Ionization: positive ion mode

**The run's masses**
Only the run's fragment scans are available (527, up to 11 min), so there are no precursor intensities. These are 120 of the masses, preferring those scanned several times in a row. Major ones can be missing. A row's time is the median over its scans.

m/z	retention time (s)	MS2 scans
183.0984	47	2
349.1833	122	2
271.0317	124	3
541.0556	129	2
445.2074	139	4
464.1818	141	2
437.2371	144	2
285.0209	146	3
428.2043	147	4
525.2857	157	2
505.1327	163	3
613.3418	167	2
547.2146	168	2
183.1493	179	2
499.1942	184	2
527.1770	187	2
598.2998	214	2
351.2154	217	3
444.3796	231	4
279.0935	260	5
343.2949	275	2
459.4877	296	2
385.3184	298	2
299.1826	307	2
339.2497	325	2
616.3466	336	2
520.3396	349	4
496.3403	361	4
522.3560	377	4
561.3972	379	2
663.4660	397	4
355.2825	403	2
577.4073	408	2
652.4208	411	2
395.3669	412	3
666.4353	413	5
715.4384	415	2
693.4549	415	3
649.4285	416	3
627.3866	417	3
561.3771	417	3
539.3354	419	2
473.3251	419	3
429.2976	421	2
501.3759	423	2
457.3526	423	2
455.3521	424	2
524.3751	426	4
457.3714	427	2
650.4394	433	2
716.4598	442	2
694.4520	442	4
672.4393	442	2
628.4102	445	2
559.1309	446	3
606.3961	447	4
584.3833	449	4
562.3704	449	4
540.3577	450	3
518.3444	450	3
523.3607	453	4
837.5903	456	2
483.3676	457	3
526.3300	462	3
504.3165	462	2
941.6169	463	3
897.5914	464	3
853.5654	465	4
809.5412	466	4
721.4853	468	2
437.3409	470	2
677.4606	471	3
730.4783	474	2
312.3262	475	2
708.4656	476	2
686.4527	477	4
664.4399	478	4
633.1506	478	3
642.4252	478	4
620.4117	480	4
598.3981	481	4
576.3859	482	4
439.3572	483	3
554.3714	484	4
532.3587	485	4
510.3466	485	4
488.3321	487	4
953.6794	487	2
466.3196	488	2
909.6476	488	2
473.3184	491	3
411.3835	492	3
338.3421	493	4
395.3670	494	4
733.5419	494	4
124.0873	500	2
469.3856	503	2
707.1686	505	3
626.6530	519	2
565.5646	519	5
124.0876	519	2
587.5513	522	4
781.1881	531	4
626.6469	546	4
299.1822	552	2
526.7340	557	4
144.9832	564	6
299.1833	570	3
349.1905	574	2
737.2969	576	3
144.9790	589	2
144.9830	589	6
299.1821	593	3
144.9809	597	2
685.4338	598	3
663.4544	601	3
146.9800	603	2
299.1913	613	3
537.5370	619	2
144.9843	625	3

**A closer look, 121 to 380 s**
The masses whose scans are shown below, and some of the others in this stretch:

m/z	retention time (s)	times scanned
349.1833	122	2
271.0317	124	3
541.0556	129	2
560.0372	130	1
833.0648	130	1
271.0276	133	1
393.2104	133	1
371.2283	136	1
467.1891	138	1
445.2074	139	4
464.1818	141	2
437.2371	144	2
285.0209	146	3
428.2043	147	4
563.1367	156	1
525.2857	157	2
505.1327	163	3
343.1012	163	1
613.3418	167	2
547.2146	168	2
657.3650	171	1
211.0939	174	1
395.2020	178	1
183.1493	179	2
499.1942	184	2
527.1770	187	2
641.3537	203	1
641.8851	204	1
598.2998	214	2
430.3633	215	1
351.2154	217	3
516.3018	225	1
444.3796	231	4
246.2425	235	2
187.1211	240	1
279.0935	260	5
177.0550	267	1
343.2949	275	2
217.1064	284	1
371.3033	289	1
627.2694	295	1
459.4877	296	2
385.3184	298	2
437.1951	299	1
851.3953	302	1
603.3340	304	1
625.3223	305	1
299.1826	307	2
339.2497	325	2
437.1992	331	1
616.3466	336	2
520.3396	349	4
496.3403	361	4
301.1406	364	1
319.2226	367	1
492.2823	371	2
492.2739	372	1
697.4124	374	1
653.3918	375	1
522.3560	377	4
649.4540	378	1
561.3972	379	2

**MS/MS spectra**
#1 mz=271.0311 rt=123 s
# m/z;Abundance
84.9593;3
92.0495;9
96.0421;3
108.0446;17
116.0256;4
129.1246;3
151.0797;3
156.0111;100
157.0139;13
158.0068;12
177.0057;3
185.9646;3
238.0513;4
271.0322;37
[M+H]+, C9H10N4O2S2, Cc1nnc(NS(=O)(=O)c2ccc(N)cc2)s1, sulfamethizole [level 2] No standard was run, so an isomer is possible.
Annotated peaks: 92.0495 = C6H6N+ (piece *c1ccc(N)cc1) | 108.0446 = C6H6NO+ | 156.0111 = C6H6NO2S+ (piece *S(=O)(=O)c1ccc(N)cc1) | 271.0322 = precursor

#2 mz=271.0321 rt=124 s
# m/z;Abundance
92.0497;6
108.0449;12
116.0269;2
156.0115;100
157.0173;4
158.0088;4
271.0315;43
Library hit: sulfamethizole; C9H10N4O2S2; [M+H]+; Cc1nnc(NS(=O)(=O)c2ccc(N)cc2)s1.
Annotated peaks: 92.0497 = C6H6N+ (piece *c1ccc(N)cc1) | 108.0449 = C6H6NO+ | 116.0269 = C3H6N3S+ | 156.0115 = C6H6NO2S+ (piece *S(=O)(=O)c1ccc(N)cc1) | 158.0088 = C6H8NS2+ | 271.0315 = precursor

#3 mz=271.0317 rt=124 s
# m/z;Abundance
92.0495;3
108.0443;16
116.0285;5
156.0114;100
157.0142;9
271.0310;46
[M+H]+ of sulfamethizole (C9H10N4O2S2); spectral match. c1cc(N)ccc1S(=O)(=O)Nc1nnc(C)s1.
Annotated peaks: 92.0495 = C6H6N+ (piece *c1ccc(N)cc1) | 108.0443 = C6H6NO+ | 156.0114 = C6H6NO2S+ (piece *S(=O)(=O)c1ccc(N)cc1) | 271.0310 = precursor

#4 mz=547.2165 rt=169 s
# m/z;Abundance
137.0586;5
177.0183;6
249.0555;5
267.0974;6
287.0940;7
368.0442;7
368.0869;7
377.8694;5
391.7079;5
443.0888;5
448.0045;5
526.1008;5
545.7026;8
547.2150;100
Tentative composition C26H36NaO11+. A better scan would help confirm this.

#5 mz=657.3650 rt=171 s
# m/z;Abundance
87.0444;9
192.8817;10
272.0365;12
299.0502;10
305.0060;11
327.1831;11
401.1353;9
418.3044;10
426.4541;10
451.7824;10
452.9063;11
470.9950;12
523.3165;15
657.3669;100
Tentative composition C28H58NaO15+. This ion alone may not settle the call.

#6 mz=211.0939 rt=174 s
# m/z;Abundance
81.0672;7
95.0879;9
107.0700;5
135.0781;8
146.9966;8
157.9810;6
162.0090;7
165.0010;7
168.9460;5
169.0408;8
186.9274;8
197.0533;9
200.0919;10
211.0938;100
Tentative composition C9H16NaO4+. A better scan would help confirm this.

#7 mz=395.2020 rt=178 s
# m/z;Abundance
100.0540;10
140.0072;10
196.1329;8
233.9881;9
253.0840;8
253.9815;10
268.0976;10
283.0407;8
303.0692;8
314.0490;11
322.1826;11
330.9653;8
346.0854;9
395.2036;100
Tentative composition C19H32NaO7+. This ion alone may not settle the call.

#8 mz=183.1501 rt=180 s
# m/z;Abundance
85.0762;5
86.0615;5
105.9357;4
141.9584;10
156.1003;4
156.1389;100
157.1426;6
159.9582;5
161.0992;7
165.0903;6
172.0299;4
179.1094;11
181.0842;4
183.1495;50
Ion C10H19N2O+, likely [M+H]+ of C10H18N2O; structure open. A better scan would help confirm this.
Annotated peaks: 85.0762 = C4H9N2+ loss of C6H10O | 156.1389 = C9H18NO+ loss of HCN | 183.1495 = precursor

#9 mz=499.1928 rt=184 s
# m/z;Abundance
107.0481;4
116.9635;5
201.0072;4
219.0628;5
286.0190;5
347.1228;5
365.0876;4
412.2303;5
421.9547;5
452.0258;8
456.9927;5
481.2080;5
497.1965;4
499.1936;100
Tentative composition C25H32NaO9+. A better scan would help confirm this.

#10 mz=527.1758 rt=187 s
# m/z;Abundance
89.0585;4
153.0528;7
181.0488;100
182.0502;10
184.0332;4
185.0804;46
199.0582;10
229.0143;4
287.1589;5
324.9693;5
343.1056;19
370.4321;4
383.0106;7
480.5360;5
Ion C24H31O13+, likely [M+H]+ of C24H30O13; structure open. Class: Tannins.
Annotated peaks: 181.0488 = C9H9O4+ | 185.0804 = C9H13O4+
Chance of each structure for C24H30O13 [M+H]+: COc1cc(C(=O)OCC2OC(Oc3cc(OC)c(OC)c(OC)c3)C(O)C(O)C2O)cc(OC)c1O (21%) | COc1cc(OC)c(OC2OC(COC(=O)c3cc(OC)c(O)c(OC)c3)C(O)C(O)C2O)c(OC)c1 (in silico) (3%) | none of these (76%)

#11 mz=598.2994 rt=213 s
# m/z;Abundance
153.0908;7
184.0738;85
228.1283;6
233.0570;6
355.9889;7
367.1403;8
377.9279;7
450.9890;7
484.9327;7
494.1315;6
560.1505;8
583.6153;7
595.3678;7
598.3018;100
No formula scored well. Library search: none.

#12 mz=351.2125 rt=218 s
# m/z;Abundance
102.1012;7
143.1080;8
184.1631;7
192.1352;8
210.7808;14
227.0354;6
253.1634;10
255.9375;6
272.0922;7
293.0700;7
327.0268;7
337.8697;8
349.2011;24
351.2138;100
Tentative composition C18H32NaO5+. A better scan would help confirm this.

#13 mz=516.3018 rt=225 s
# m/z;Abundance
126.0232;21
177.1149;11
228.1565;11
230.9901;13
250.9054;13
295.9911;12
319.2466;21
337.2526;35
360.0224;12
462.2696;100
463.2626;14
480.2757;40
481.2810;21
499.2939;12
Precursor loses 3 H2O to 462.2696. No formula scored well. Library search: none.

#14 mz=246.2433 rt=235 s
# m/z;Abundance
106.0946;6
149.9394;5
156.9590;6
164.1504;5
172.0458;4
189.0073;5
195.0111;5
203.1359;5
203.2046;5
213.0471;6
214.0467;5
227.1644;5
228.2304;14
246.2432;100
The ion is C14H32NO2+. A better scan would help confirm this.

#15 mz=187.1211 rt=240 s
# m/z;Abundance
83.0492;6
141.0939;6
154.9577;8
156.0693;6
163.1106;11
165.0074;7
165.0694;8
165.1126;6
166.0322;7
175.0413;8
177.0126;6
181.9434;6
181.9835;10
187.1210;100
Tentative composition C10H16N2Na+. This ion alone may not settle the call.

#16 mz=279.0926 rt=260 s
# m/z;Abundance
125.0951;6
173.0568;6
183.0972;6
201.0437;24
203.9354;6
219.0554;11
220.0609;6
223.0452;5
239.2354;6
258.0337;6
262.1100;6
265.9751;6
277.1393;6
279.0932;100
Tentative composition C18H16OP+.

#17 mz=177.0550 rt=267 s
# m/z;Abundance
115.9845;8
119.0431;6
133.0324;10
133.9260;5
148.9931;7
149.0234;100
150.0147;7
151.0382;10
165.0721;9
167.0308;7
Tentative composition C10H9O3+.
Annotated peaks: 149.0234 = C8H5O3+ loss of C2H4 | 151.0382 = C8H7O3+ loss of C2H2
Chance of each structure: Monoethyl phthalate, CCOC(=O)c1ccccc1C(=O)O as [M+H-H2O]+ (20%) | 2-methylfuro[2,3-f][1,3]benzodioxole, CC1Oc2cc3ccoc3cc2O1 as [M+H]+ (5%) | none of these (75%)

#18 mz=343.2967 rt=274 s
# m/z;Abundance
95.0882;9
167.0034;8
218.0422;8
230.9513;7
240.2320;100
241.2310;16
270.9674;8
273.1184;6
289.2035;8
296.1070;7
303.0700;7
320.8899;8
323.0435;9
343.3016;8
Tentative composition C19H39N2O3+. Class: Carboxylic acids and derivatives.
Annotated peaks: 240.2320 = C15H30NO+

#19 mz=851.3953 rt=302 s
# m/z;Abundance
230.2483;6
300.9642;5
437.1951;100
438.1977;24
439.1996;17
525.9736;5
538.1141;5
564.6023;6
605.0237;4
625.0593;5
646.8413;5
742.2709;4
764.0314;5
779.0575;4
Tentative composition C48H60NaO12+. A better scan would help confirm this.
Annotated peaks: 437.1951 = C26H29O6+

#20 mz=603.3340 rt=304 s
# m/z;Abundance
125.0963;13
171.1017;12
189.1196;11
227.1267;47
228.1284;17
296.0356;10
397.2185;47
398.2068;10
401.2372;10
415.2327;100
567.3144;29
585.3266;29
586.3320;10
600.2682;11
Tentative composition C30H51O12+.
Annotated peaks: 125.0963 = C8H13O+ | 171.1017 = C9H15O3+ | 227.1267 = C12H19O4+ | 401.2372 = C17H37O10+ | 415.2327 = C21H35O8+ | 567.3144 = C30H47O10+ loss of 2 H2O | 585.3266 = C30H49O11+ loss of H2O

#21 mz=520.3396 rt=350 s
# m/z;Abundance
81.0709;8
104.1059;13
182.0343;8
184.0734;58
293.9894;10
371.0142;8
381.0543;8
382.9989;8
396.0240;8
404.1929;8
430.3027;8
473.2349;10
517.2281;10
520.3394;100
Level 3: LPC 18:2 | C26H50NO7P | [M+H]+. The chain is known only by its carbons and double bonds.
Annotated peaks: 104.1059 = C5H14NO+ | 184.0734 = C5H15NO4P+ | 520.3394 = precursor

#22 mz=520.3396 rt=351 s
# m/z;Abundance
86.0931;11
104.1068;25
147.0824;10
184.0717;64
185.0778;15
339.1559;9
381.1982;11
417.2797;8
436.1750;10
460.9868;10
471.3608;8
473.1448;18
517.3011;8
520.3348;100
lysophosphatidylcholine; LPC 18:2; C26H50NO7P; [M+H]+. The chain is known only by its carbons and double bonds.
Annotated peaks: 104.1068 = C5H14NO+ | 339.1559 = C14H28O7P+ | 520.3348 = precursor

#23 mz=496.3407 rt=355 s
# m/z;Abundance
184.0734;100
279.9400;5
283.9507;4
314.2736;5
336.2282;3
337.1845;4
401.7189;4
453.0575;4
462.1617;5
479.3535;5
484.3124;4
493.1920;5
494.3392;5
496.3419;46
Level 3: LPC 16:0 | C24H50NO7P | [M+H]+.
Annotated peaks: 184.0734 = C5H15NO4P+ | 496.3419 = precursor

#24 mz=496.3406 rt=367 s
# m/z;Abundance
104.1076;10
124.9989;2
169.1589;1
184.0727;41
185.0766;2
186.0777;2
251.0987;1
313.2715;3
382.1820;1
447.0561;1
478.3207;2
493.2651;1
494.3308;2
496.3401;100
Level 3: LPC 16:0 | C24H50NO7P | [M+H]+.
Annotated peaks: 104.1076 = C5H14NO+ | 124.9989 = C2H6O4P+ | 184.0727 = C5H15NO4P+ | 496.3401 = precursor

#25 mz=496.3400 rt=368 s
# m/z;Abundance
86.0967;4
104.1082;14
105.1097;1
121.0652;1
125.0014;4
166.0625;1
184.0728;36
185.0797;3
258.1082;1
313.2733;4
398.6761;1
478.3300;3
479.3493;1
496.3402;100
[M+H]+ of LPC 16:0, C24H50NO7P (rule-based lipid annotation).
Annotated peaks: 86.0967 = C5H12N+ | 184.0728 = C5H15NO4P+ | 185.0797 = C9H13O4+ | 313.2733 = C19H37O3+ | 478.3300 = C24H49NO6P+ loss of H2O | 496.3402 = precursor

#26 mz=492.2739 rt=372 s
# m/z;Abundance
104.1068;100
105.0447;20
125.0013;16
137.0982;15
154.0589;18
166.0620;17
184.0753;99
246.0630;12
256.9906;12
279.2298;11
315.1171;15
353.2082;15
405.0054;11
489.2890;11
Low-mass fragments fit 105.0447 C6H5N2+, 104.1068 C5H14NO+. Formula candidates: C22H42N3O7S+ 0.15. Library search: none.

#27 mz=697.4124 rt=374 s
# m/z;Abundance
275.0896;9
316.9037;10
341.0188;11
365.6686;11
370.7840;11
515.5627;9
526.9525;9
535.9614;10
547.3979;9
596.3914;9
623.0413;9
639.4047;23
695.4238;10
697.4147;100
No formula scored well. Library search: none.

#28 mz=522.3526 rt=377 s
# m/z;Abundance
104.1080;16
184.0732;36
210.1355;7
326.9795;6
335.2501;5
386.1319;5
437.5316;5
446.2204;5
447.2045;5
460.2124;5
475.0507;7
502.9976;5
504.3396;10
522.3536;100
Level 3: LPC 18:1 | C26H52NO7P | [M+H]+.
Annotated peaks: 184.0732 = C5H15NO4P+ | 522.3536 = precursor

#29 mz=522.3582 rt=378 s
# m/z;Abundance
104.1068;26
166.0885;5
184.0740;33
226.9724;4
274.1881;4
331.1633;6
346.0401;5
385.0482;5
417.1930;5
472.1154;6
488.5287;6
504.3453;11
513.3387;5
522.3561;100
Lipid: LPC 18:1 (C26H52NO7P, [M+H]+). The chain is known only by its carbons and double bonds.
Annotated peaks: 104.1068 = C5H14NO+ | 504.3453 = C26H51NO6P+ loss of H2O | 522.3561 = precursor

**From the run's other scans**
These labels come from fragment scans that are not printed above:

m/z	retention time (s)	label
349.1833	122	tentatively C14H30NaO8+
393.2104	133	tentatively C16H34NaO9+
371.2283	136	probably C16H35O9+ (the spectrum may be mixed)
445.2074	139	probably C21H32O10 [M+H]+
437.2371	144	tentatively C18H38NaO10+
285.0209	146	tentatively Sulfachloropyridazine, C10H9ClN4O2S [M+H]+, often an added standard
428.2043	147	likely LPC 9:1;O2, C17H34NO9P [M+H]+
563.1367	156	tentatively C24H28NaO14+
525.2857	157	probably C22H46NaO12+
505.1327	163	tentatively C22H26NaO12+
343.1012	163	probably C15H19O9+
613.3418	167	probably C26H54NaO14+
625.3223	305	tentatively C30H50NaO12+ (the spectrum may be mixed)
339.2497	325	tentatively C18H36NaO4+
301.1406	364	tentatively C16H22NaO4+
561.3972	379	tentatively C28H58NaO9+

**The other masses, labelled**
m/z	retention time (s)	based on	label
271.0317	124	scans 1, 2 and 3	putatively sulfamethizole, C9H10N4O2S2 [M+H]+, often an added standard
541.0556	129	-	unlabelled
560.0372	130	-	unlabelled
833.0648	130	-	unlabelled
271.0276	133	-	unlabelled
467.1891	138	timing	probably [M+Na]+ of the molecule that gives 445.2074 (C21H32O10)
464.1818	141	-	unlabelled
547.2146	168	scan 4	tentatively C26H36NaO11+
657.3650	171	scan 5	tentatively C28H58NaO15+
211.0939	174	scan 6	tentatively C9H16NaO4+
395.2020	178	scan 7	tentatively C19H32NaO7+
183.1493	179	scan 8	probably C10H18N2O [M+H]+
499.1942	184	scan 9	tentatively C25H32NaO9+
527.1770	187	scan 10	probably C24H30O13 [M+H]+
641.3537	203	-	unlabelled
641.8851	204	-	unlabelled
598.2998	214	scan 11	unlabelled
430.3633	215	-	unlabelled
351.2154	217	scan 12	tentatively C18H32NaO5+
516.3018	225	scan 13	unlabelled
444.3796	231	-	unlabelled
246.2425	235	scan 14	probably C14H32NO2+
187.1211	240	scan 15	tentatively C10H16N2Na+
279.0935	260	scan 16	tentatively C18H16OP+
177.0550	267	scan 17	tentatively C10H9O3+
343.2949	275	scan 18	tentatively C19H39N2O3+
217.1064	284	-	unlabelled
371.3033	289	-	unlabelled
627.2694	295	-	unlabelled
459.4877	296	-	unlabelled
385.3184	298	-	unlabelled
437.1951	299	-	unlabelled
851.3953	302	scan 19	tentatively C48H60NaO12+
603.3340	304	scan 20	tentatively C30H51O12+
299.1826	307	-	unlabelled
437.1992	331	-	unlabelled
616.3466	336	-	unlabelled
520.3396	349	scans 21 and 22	LPC 18:2, C26H50NO7P [M+H]+
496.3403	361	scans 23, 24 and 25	LPC 16:0, C24H50NO7P [M+H]+
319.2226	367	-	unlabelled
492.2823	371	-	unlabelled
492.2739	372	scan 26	unlabelled
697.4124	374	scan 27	unlabelled
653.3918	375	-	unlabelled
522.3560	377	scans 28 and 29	LPC 18:1, C26H52NO7P [M+H]+
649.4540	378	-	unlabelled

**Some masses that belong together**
- At 139 s, 2 masses probably come from one molecule, C21H32O10: 445.2074 [M+H]+ and 467.1891 [M+Na]+.